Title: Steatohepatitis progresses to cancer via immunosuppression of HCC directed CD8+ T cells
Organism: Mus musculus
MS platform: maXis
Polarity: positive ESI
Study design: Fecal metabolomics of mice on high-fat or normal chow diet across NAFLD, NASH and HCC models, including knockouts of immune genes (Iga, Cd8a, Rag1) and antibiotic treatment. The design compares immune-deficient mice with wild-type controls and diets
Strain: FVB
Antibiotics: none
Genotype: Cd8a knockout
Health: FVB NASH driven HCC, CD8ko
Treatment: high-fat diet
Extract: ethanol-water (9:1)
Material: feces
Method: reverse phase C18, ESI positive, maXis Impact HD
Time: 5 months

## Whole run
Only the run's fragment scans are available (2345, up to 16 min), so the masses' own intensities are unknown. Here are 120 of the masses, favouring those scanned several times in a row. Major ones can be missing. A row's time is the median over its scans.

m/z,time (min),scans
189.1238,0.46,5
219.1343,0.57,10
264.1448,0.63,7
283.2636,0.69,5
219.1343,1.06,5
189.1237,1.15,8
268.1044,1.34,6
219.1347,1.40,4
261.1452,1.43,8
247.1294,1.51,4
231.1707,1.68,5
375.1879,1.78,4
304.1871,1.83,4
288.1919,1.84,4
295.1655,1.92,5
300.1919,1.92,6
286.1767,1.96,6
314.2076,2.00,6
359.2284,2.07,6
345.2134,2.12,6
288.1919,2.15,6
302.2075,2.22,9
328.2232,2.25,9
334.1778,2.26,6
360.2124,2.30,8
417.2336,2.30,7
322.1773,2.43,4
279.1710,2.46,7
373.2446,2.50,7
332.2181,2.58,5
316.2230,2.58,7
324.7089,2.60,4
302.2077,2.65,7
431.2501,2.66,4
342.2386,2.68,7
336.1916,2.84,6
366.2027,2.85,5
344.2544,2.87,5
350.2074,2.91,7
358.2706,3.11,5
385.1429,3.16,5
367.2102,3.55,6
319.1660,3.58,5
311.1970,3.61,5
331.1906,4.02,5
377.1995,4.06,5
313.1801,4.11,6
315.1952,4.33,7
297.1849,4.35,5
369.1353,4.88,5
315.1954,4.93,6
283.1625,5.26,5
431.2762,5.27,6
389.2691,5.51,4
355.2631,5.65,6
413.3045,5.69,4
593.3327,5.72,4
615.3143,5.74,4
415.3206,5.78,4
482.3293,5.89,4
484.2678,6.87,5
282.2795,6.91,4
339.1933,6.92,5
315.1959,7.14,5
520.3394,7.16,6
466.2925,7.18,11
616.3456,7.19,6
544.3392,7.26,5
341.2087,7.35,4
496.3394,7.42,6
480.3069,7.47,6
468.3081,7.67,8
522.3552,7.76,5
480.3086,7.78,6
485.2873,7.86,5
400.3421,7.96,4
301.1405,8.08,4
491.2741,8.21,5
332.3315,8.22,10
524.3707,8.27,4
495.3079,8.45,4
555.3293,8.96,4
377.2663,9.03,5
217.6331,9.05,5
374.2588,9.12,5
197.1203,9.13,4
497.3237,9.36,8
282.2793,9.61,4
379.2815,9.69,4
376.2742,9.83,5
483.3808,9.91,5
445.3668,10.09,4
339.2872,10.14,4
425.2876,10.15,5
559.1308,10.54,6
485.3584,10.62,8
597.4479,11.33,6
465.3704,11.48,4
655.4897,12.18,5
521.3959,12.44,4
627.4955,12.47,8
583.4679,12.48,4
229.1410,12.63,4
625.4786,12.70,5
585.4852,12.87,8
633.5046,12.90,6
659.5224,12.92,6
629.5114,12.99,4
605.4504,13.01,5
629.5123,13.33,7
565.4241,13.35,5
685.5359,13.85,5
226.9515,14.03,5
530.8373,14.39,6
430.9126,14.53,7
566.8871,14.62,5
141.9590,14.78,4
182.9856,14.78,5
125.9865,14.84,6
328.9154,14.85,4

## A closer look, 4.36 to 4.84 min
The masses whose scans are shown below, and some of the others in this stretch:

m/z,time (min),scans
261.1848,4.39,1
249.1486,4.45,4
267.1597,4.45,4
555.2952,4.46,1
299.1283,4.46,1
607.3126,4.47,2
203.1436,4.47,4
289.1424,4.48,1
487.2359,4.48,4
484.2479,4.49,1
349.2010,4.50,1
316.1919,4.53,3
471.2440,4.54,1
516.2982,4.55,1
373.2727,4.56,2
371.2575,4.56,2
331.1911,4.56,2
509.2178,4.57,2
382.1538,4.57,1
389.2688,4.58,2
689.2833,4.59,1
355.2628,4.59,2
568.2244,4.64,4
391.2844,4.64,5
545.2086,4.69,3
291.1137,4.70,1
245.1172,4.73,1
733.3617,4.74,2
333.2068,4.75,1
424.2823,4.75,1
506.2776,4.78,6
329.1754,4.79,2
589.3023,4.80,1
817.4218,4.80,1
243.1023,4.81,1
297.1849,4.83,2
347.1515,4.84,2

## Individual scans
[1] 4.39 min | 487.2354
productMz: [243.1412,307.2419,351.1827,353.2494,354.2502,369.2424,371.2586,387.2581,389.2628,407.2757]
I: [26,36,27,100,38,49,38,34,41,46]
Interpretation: Ion formula probably C24H39O8S+.

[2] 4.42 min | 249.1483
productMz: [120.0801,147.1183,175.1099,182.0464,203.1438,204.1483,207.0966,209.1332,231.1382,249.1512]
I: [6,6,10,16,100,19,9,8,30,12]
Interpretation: C15H21O3+; most likely C15H20O3 as [M+H]+. No structure assigned.
Peak assignments:
- m/z 249.1512 C15H21O3+ (precursor)
- m/z 231.1382 C15H19O2+
- m/z 203.1438 C14H19O+
- m/z 147.1183 C11H15+

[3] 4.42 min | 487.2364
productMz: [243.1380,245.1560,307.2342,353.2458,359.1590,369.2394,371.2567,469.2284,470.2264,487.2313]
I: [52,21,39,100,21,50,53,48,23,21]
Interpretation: Mass differences fit H2O to 469.2284. Formula candidates: C25H35N4O4S+ 0.15. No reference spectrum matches.

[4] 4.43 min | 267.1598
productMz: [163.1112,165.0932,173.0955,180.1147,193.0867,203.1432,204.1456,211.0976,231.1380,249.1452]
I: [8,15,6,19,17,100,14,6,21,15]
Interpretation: C15H23O4+; most likely C15H22O4 as [M+H]+. No structure assigned.
Peak assignments:
- m/z 231.1380 C15H19O2+
- m/z 211.0976 C11H15O4+
- m/z 203.1432 C14H19O+
- m/z 193.0867 C11H13O3+
- m/z 173.0955 C12H13O+
- m/z 163.1112 C11H15O+

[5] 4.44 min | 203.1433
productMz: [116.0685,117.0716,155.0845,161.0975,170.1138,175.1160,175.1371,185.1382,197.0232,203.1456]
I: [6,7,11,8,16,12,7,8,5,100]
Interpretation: Mass differences fit C3H6 to 161.0975. No formula scored well. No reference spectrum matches.

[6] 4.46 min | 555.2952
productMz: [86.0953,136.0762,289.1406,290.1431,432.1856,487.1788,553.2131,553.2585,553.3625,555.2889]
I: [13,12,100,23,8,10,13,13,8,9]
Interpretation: Comes out with scan 4, and the two masses fit one molecule, C15H22O4, as [M+H]+ there and [2M+Na]+ here. From this scan alone: Small ions: 86.0953 C5H12N+. No formula scored well. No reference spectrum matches.

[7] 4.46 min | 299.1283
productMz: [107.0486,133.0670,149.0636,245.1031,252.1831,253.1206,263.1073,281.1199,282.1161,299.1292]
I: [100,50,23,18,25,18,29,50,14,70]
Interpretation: The ion is C18H19O4+.

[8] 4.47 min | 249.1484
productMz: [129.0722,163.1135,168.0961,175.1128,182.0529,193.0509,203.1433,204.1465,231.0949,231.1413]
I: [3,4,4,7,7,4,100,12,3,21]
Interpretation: Appears at about the same time as scan 4, and together they fit one molecule, C15H22O4, as [M+H]+ there and [M+H-H2O]+ here. That would make the ion C15H21O3+.
Peak assignments:
- m/z 203.1433 C14H19O+
- m/z 175.1128 C12H15O+

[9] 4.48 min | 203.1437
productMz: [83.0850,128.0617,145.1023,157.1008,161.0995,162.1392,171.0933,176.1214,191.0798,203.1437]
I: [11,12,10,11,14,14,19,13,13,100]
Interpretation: Ion formula probably C14H19O+. This scan alone may not settle the call.

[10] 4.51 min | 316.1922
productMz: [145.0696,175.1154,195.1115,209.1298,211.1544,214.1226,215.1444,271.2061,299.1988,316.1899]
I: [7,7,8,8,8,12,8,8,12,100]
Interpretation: Ion formula probably C19H26NO3+. This scan alone may not settle the call.

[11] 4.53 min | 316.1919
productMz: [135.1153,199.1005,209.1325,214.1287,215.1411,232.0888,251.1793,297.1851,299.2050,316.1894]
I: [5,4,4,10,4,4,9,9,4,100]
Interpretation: Ion formula probably C19H26NO3+. This scan alone may not settle the call.

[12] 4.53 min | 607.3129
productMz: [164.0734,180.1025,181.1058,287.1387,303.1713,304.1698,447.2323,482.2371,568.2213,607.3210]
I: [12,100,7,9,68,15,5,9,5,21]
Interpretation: C33H43N4O7+; most likely C33H42N4O7 as [M+H]+. No structure assigned.
Peak assignments:
- m/z 607.3210 C33H43N4O7+ (precursor)
- m/z 482.2371 C31H32NO4+
- m/z 304.1698 C21H22NO+
- m/z 303.1713 C17H23N2O3+
- m/z 287.1387 C16H19N2O3+
- m/z 180.1025 C10H14NO2+

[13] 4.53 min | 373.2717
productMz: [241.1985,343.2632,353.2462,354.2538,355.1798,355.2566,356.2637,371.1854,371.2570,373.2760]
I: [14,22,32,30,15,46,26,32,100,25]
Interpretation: The ion is C24H37O3+. This scan alone may not settle the call.

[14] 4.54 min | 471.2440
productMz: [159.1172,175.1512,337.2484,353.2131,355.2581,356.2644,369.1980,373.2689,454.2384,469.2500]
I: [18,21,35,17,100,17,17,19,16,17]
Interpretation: Ion formula probably C24H39O7S+. This scan alone may not settle the call. Some main peaks are unassigned, so the spectrum may be mixed.

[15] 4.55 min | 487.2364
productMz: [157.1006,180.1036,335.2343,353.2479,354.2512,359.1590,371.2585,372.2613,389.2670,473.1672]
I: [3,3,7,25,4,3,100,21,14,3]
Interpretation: Ion formula probably C24H39O8S+. This scan alone may not settle the call.

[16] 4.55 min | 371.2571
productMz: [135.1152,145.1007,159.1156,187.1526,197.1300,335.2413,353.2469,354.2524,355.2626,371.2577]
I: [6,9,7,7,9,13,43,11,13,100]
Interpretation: The ion is C24H35O3+.

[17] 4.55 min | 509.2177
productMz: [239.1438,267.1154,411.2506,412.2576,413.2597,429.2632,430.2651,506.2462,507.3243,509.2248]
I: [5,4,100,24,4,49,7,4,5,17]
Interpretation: C24H38NaO8S+; most likely C24H38O8S as [M+Na]+. No structure assigned. Likely class: Steroids and steroid derivatives.
Chance of each structure for C24H38O8S [M+Na]+:
- CC(CCC(=O)O)C1CCC2C3C(O)CC4CC(OS(=O)(=O)O)CCC4(C)C3CC(=O)C12C (in silico) (0.13)
- CC(CCC(=O)O)C1CCC2C3C(OS(=O)(=O)O)CC4CC(=O)CCC4(C)C3CC(O)C12C (0.13)
- CC(CCC(=O)O)C1CCC2C3C(=O)CC4CC(O)CCC4(C)C3CC(OS(=O)(=O)O)C12C (in silico) (0.03)
- something else (0.71)
Peak assignments:
- m/z 509.2248 C24H38NaO8S+ (precursor)
- m/z 429.2632 C24H38NaO5+
- m/z 411.2506 C24H36NaO4+

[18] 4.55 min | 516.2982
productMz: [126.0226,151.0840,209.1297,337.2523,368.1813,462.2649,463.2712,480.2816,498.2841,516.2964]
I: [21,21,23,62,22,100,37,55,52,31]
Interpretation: Likely Taurocholic acid, CC(CCC(=O)NCCS(=O)(=O)O)C1CCC2C3C(O)CC4CC(O)CCC4(C)C3CC(O)C12C or a close isomer (C26H45NO7S, [M+H]+). Likely class: Steroids and steroid derivatives.
Chance of each structure for C26H45NO7S [M+H]+:
- Taurocholic acid, CC(CCC(=O)NCCS(=O)(=O)O)C1CCC2C3C(O)CC4CC(O)CCC4(C)C3CC(O)C12C (0.46)
- taurohyocholic acid, CC(CCC(=O)NCCS(=O)(=O)O)C1CCC2C3C(O)C(O)C4CC(O)CCC4(C)C3CCC12C (0.10)
- CC(CCC(=O)NCCS(=O)(=O)O)C1CCC2C3(O)CCC4CC(O)CCC4(C)C3CC(O)C12C (0.10)
- something else (0.34)
Peak assignments:
- m/z 516.2964 C26H46NO7S+ (precursor)
- m/z 480.2816 C26H42NO5S+
- m/z 337.2523 C24H33O+
- m/z 126.0226 C2H8NO3S+

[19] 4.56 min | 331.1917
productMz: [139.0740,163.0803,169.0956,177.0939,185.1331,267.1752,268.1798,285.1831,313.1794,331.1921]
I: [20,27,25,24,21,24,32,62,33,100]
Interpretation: C20H27O4+; most likely C20H26O4 as [M+H]+. No structure assigned. Some main peaks are unassigned, so the spectrum may be mixed.

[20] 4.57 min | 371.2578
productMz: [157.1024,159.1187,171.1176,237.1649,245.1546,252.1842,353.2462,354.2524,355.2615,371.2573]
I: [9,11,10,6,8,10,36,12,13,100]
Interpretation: The ion is C24H35O3+.

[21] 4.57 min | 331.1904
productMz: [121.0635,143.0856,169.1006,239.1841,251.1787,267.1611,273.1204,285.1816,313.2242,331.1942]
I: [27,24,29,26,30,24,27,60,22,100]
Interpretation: C20H27O4+; most likely C20H26O4 as [M+H]+. No structure assigned.

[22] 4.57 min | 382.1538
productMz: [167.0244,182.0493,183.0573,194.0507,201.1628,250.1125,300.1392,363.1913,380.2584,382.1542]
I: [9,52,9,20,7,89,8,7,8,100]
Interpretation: C16H24N5O4S+; most likely C16H23N5O4S as [M+H]+. No structure assigned. Likely class: Purine nucleosides.
Chance of each structure for C16H23N5O4S [M+H]+:
- CSc1nc(NCC=C(C)C)c2ncn(C3OC(CO)C(O)C3O)c2n1 (0.38)
- CSc1nc2c(NCC=C(C)C)ncnc2n1C1OC(CO)C(O)C1O (0.08)
- C=C(C)CCNc1nc(SC)nc2c1ncn2C1OC(CO)C(O)C1O (0.08)
- something else (0.46)
Peak assignments:
- m/z 382.1542 C16H24N5O4S+ (precursor)
- m/z 300.1392 C13H22N3O3S+
- m/z 250.1125 C11H16N5S+
- m/z 194.0507 C7H8N5S+

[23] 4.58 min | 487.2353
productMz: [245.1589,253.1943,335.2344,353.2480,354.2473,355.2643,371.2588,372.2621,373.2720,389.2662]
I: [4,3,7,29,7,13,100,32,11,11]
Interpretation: Ion formula probably C24H39O8S+. This scan alone may not settle the call.

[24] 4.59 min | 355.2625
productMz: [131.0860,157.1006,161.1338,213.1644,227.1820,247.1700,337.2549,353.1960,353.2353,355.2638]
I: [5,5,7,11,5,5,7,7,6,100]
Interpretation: The ion is C24H35O2+. May be an in-source fragment.
Peak assignments:
- m/z 355.2638 C24H35O2+ (precursor)
- m/z 337.2549 C24H33O+
- m/z 247.1700 C16H23O2+
- m/z 213.1644 C16H21+
- m/z 161.1338 C12H17+
- m/z 157.1006 C12H13+
- m/z 131.0860 C10H11+

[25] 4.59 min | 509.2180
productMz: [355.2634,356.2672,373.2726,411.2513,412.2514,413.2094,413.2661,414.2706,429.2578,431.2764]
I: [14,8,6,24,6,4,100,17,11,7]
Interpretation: Ion formula probably C24H38NaO8S+.
Chance of each structure for C24H38O8S [M+Na]+:
- CC(CCC(=O)O)C1CCC2C3C(OS(=O)(=O)O)CC4CC(=O)CCC4(C)C3CC(O)C12C (0.35)
- something else (0.65)
Peak assignments:
- m/z 413.2661 C24H38NaO4+
- m/z 413.2094 C23H34NaO3S+
- m/z 411.2513 C24H36NaO4+
- m/z 373.2726 C22H38NaO3+
- m/z 355.2634 C22H36NaO2+

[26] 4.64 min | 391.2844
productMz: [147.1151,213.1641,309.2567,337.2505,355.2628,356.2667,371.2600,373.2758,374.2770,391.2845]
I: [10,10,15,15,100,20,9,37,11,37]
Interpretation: Likely 12-Ketolithocholic acid, CC(CCC(=O)O)C1CCC2C3CCC4CC(O)CCC4(C)C3CC(=O)C12C or a close isomer (C24H38O4, [M+H]+). Likely class: Steroids and steroid derivatives.
Chance of each structure for C24H38O4 [M+H]+:
- 12-Ketolithocholic acid, CC(CCC(=O)O)C1CCC2C3CCC4CC(O)CCC4(C)C3CC(=O)C12C (0.29)
- CC(CCC(=O)O)C1CCC2C3CCC4CCCCC4(C)C3C(=O)C(O)C12C (0.07)
- 3beta-Hydroxy-11-oxo-5beta-cholan-24-oic Acid, CC(CCC(=O)O)C1CCC2C3CCC4CC(O)CCC4(C)C3C(=O)CC12C (0.04)
- 3a,7k-chenodeoxy-cholic-acid, CC(CCC(=O)O)C1CCC2C3C(=O)CC4CC(O)CCC4(C)C3CCC12C (0.04)
- 7beta-Hydroxy-12-oxo-5beta-cholan-24-oic Acid, CC(CCC(=O)O)C1CCC2C3C(O)CC4CCCCC4(C)C3CC(=O)C12C (0.04)
- something else (0.52)
Peak assignments:
- m/z 391.2845 C24H39O4+ (precursor)
- m/z 373.2758 C24H37O3+
- m/z 355.2628 C24H35O2+
- m/z 337.2505 C24H33O+
- m/z 309.2567 C23H33+
- m/z 213.1641 C16H21+

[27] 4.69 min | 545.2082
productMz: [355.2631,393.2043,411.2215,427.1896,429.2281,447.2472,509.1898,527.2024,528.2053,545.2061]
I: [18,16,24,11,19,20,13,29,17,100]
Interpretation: Mass differences fit 2 H2O to 509.1898. No formula scored well. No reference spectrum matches.

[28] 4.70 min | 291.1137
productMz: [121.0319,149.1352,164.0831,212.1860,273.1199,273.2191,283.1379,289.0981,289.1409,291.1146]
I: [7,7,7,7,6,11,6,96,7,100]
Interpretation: Ion formula probably C18H15N2O2+. This scan alone may not settle the call.

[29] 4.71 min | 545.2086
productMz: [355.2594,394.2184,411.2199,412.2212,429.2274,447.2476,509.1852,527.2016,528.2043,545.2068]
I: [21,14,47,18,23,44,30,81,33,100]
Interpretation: Mass differences fit H2O to 527.2016. Formula candidates: C26H38KN2O6S+ 0.13. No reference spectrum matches.

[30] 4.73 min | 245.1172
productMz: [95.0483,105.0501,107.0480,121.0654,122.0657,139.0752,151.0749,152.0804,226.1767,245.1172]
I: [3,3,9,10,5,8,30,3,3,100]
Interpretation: [M+H]+ of C15H16O3; best candidate, uncertain: Batatasin IV, COc1cc(O)cc(CCc2ccccc2O)c1.
Chance of each structure for C15H16O3 [M+H]+:
- Batatasin IV, COc1cc(O)cc(CCc2ccccc2O)c1 (0.58)
- batatasin III, COc1cc(O)cc(CCc2cccc(O)c2)c1 (0.08)
- [3-methoxy-5-(phenoxymethyl)phenyl]methanol, COc1cc(CO)cc(COc2ccccc2)c1 (0.03)
- something else (0.31)
Peak assignments:
- m/z 245.1172 C15H17O3+ (precursor)
- m/z 151.0749 C9H11O2+
- m/z 139.0752 C8H11O2+
- m/z 121.0654 C8H9O+
- m/z 107.0480 C7H7O+
- m/z 95.0483 C6H7O+

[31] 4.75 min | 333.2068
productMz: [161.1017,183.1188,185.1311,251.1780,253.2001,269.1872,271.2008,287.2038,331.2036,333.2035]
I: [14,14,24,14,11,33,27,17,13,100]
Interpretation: C20H29O4+; most likely C20H28O4 as [M+H]+. No structure assigned.

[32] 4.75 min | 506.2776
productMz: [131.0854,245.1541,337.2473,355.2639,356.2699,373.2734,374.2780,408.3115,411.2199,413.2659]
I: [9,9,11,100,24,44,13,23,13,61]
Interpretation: The ion is C24H44NO8S+. This scan alone may not settle the call.

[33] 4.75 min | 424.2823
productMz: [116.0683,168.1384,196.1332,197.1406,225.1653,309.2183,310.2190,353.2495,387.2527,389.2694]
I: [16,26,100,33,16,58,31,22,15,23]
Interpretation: C22H38N3O5+; most likely C22H37N3O5 as [M+H]+. No structure assigned. This scan alone may not settle the call.
Peak assignments:
- m/z 310.2190 C21H28NO+
- m/z 309.2183 C17H29N2O3+
- m/z 225.1653 C17H21+
- m/z 196.1332 C11H18NO2+
- m/z 168.1384 C10H18NO+

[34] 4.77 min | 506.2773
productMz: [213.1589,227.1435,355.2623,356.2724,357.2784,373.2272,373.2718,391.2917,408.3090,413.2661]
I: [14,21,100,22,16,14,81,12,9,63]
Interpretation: C24H44NO8S+; most likely C24H40O8S as [M+NH4]+. No structure assigned. Some main peaks are unassigned, so the spectrum may be mixed.

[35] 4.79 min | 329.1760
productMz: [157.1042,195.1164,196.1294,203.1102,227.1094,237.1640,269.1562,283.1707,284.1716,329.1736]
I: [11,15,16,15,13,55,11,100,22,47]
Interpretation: C20H25O4+; most likely C20H24O4 as [M+H]+. No structure assigned. This scan alone may not settle the call.
Peak assignments:
- m/z 329.1736 C20H25O4+ (precursor)
- m/z 283.1707 C19H23O2+
- m/z 269.1562 C18H21O2+
- m/z 237.1640 C18H21+
- m/z 195.1164 C15H15+

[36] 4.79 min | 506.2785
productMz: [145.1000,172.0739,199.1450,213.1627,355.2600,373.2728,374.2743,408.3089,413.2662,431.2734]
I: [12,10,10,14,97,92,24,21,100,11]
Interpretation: The ion is C24H44NO8S+. This scan alone may not settle the call. Some main peaks are unassigned, so the spectrum may be mixed.

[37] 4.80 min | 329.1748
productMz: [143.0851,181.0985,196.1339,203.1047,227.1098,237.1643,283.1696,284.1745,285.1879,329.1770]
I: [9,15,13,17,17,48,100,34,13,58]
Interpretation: C20H25O4+; most likely C20H24O4 as [M+H]+. No structure assigned.
Peak assignments:
- m/z 329.1770 C20H25O4+ (precursor)
- m/z 285.1879 C19H25O2+
- m/z 283.1696 C19H23O2+
- m/z 237.1643 C18H21+
- m/z 143.0851 C11H11+

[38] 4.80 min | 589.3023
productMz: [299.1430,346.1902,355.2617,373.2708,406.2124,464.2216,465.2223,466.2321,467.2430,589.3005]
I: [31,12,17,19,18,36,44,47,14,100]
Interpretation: Ion formula probably C33H41N4O6+. Likely class: Tetrapyrroles and derivatives.
Chance of each structure for C33H40N4O6 [M+H]+:
- C=CC1=C(C)C(CC2=NC(=Cc3[nH]c(CC4NC(=O)C(C)=C4CC)c(C)c3CCC(=O)O)C(CCC(=O)O)=C2C)NC1=O (0.38)
- CCC1=C(C)C(C=c2[nH]c(=Cc3[nH]c(CC4NC(=O)C(C)=C4CC)c(C)c3CCC(=O)O)c(CCC(=O)O)c2C)=NC1=O (0.03)
- something else (0.59)
Peak assignments:
- m/z 589.3005 C33H41N4O6+ (precursor)
- m/z 466.2321 C26H32N3O5+
- m/z 406.2124 C24H28N3O3+
- m/z 346.1902 C22H24N3O+
- m/z 299.1430 C22H19O+

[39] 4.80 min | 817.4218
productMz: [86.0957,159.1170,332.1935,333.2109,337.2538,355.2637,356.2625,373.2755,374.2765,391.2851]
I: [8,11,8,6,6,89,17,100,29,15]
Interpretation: Small ions: 159.1170 C12H15+, 86.0957 C5H12N+. No formula scored well. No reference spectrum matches.

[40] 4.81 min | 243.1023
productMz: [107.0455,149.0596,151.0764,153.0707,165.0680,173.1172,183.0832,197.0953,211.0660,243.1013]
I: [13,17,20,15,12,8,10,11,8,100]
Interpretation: C15H15O3+; most likely C15H14O3 as [M+H]+. No structure assigned.

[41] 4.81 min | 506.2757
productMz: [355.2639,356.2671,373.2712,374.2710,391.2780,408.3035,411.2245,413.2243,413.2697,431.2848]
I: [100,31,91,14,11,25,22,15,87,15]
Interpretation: The ion is C24H44NO8S+. This scan alone may not settle the call.

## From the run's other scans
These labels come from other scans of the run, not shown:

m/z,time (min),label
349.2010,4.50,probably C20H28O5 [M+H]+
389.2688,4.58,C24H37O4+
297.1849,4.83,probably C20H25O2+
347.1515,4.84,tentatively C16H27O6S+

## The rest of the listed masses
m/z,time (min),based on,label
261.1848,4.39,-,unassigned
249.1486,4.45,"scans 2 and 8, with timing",probably [M+H-H2O]+ of the molecule that gives 267.1597 (C15H22O4)
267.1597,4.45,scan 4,probably C15H22O4 [M+H]+
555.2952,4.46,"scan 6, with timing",probably [2M+Na]+ of the molecule that gives 267.1597 (C15H22O4)
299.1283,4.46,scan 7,probably C18H19O4+
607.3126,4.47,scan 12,probably C33H42N4O7 [M+H]+
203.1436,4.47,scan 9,tentatively C14H19O+
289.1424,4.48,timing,probably [M+Na]+ of the molecule that gives 267.1597 (C15H22O4)
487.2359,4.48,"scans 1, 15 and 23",tentatively C24H39O8S+
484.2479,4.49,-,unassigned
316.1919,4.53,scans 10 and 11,tentatively C19H26NO3+
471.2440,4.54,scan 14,tentatively C24H39O7S+ (the spectrum may be mixed)
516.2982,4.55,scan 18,"likely Taurocholic acid or an isomer, C26H45NO7S [M+H]+"
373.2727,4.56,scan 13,probably C24H37O3+
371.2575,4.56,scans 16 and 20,probably C24H35O3+
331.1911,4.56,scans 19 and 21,probably C20H26O4 [M+H]+ (the spectrum may be mixed)
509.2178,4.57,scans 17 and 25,probably C24H38O8S [M+Na]+
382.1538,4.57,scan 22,probably C16H23N5O4S [M+H]+
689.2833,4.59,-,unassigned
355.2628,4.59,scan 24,C24H35O2+
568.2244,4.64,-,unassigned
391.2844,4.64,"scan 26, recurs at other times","likely 12-Ketolithocholic acid or an isomer, C24H38O4 [M+H]+ (perhaps background, or a peak's tail)"
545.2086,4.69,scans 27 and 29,unassigned
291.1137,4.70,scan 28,tentatively C18H15N2O2+
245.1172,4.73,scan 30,"tentatively Batatasin IV, C15H16O3 [M+H]+"
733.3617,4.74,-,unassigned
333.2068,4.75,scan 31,probably C20H28O4 [M+H]+
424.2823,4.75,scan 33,probably C22H37N3O5 [M+H]+
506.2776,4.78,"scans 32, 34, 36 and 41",probably C24H40O8S [M+NH4]+ (the spectrum may be mixed)
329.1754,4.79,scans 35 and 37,probably C20H24O4 [M+H]+
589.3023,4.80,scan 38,tentatively C33H41N4O6+
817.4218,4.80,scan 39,unassigned
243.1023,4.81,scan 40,probably C15H14O3 [M+H]+

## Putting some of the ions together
- At 4.45 min, 4 masses probably come from one molecule, C15H22O4: 267.1597 [M+H]+, 289.1424 [M+Na]+, 249.1486 [M+H-H2O]+ and 555.2952 [2M+Na]+.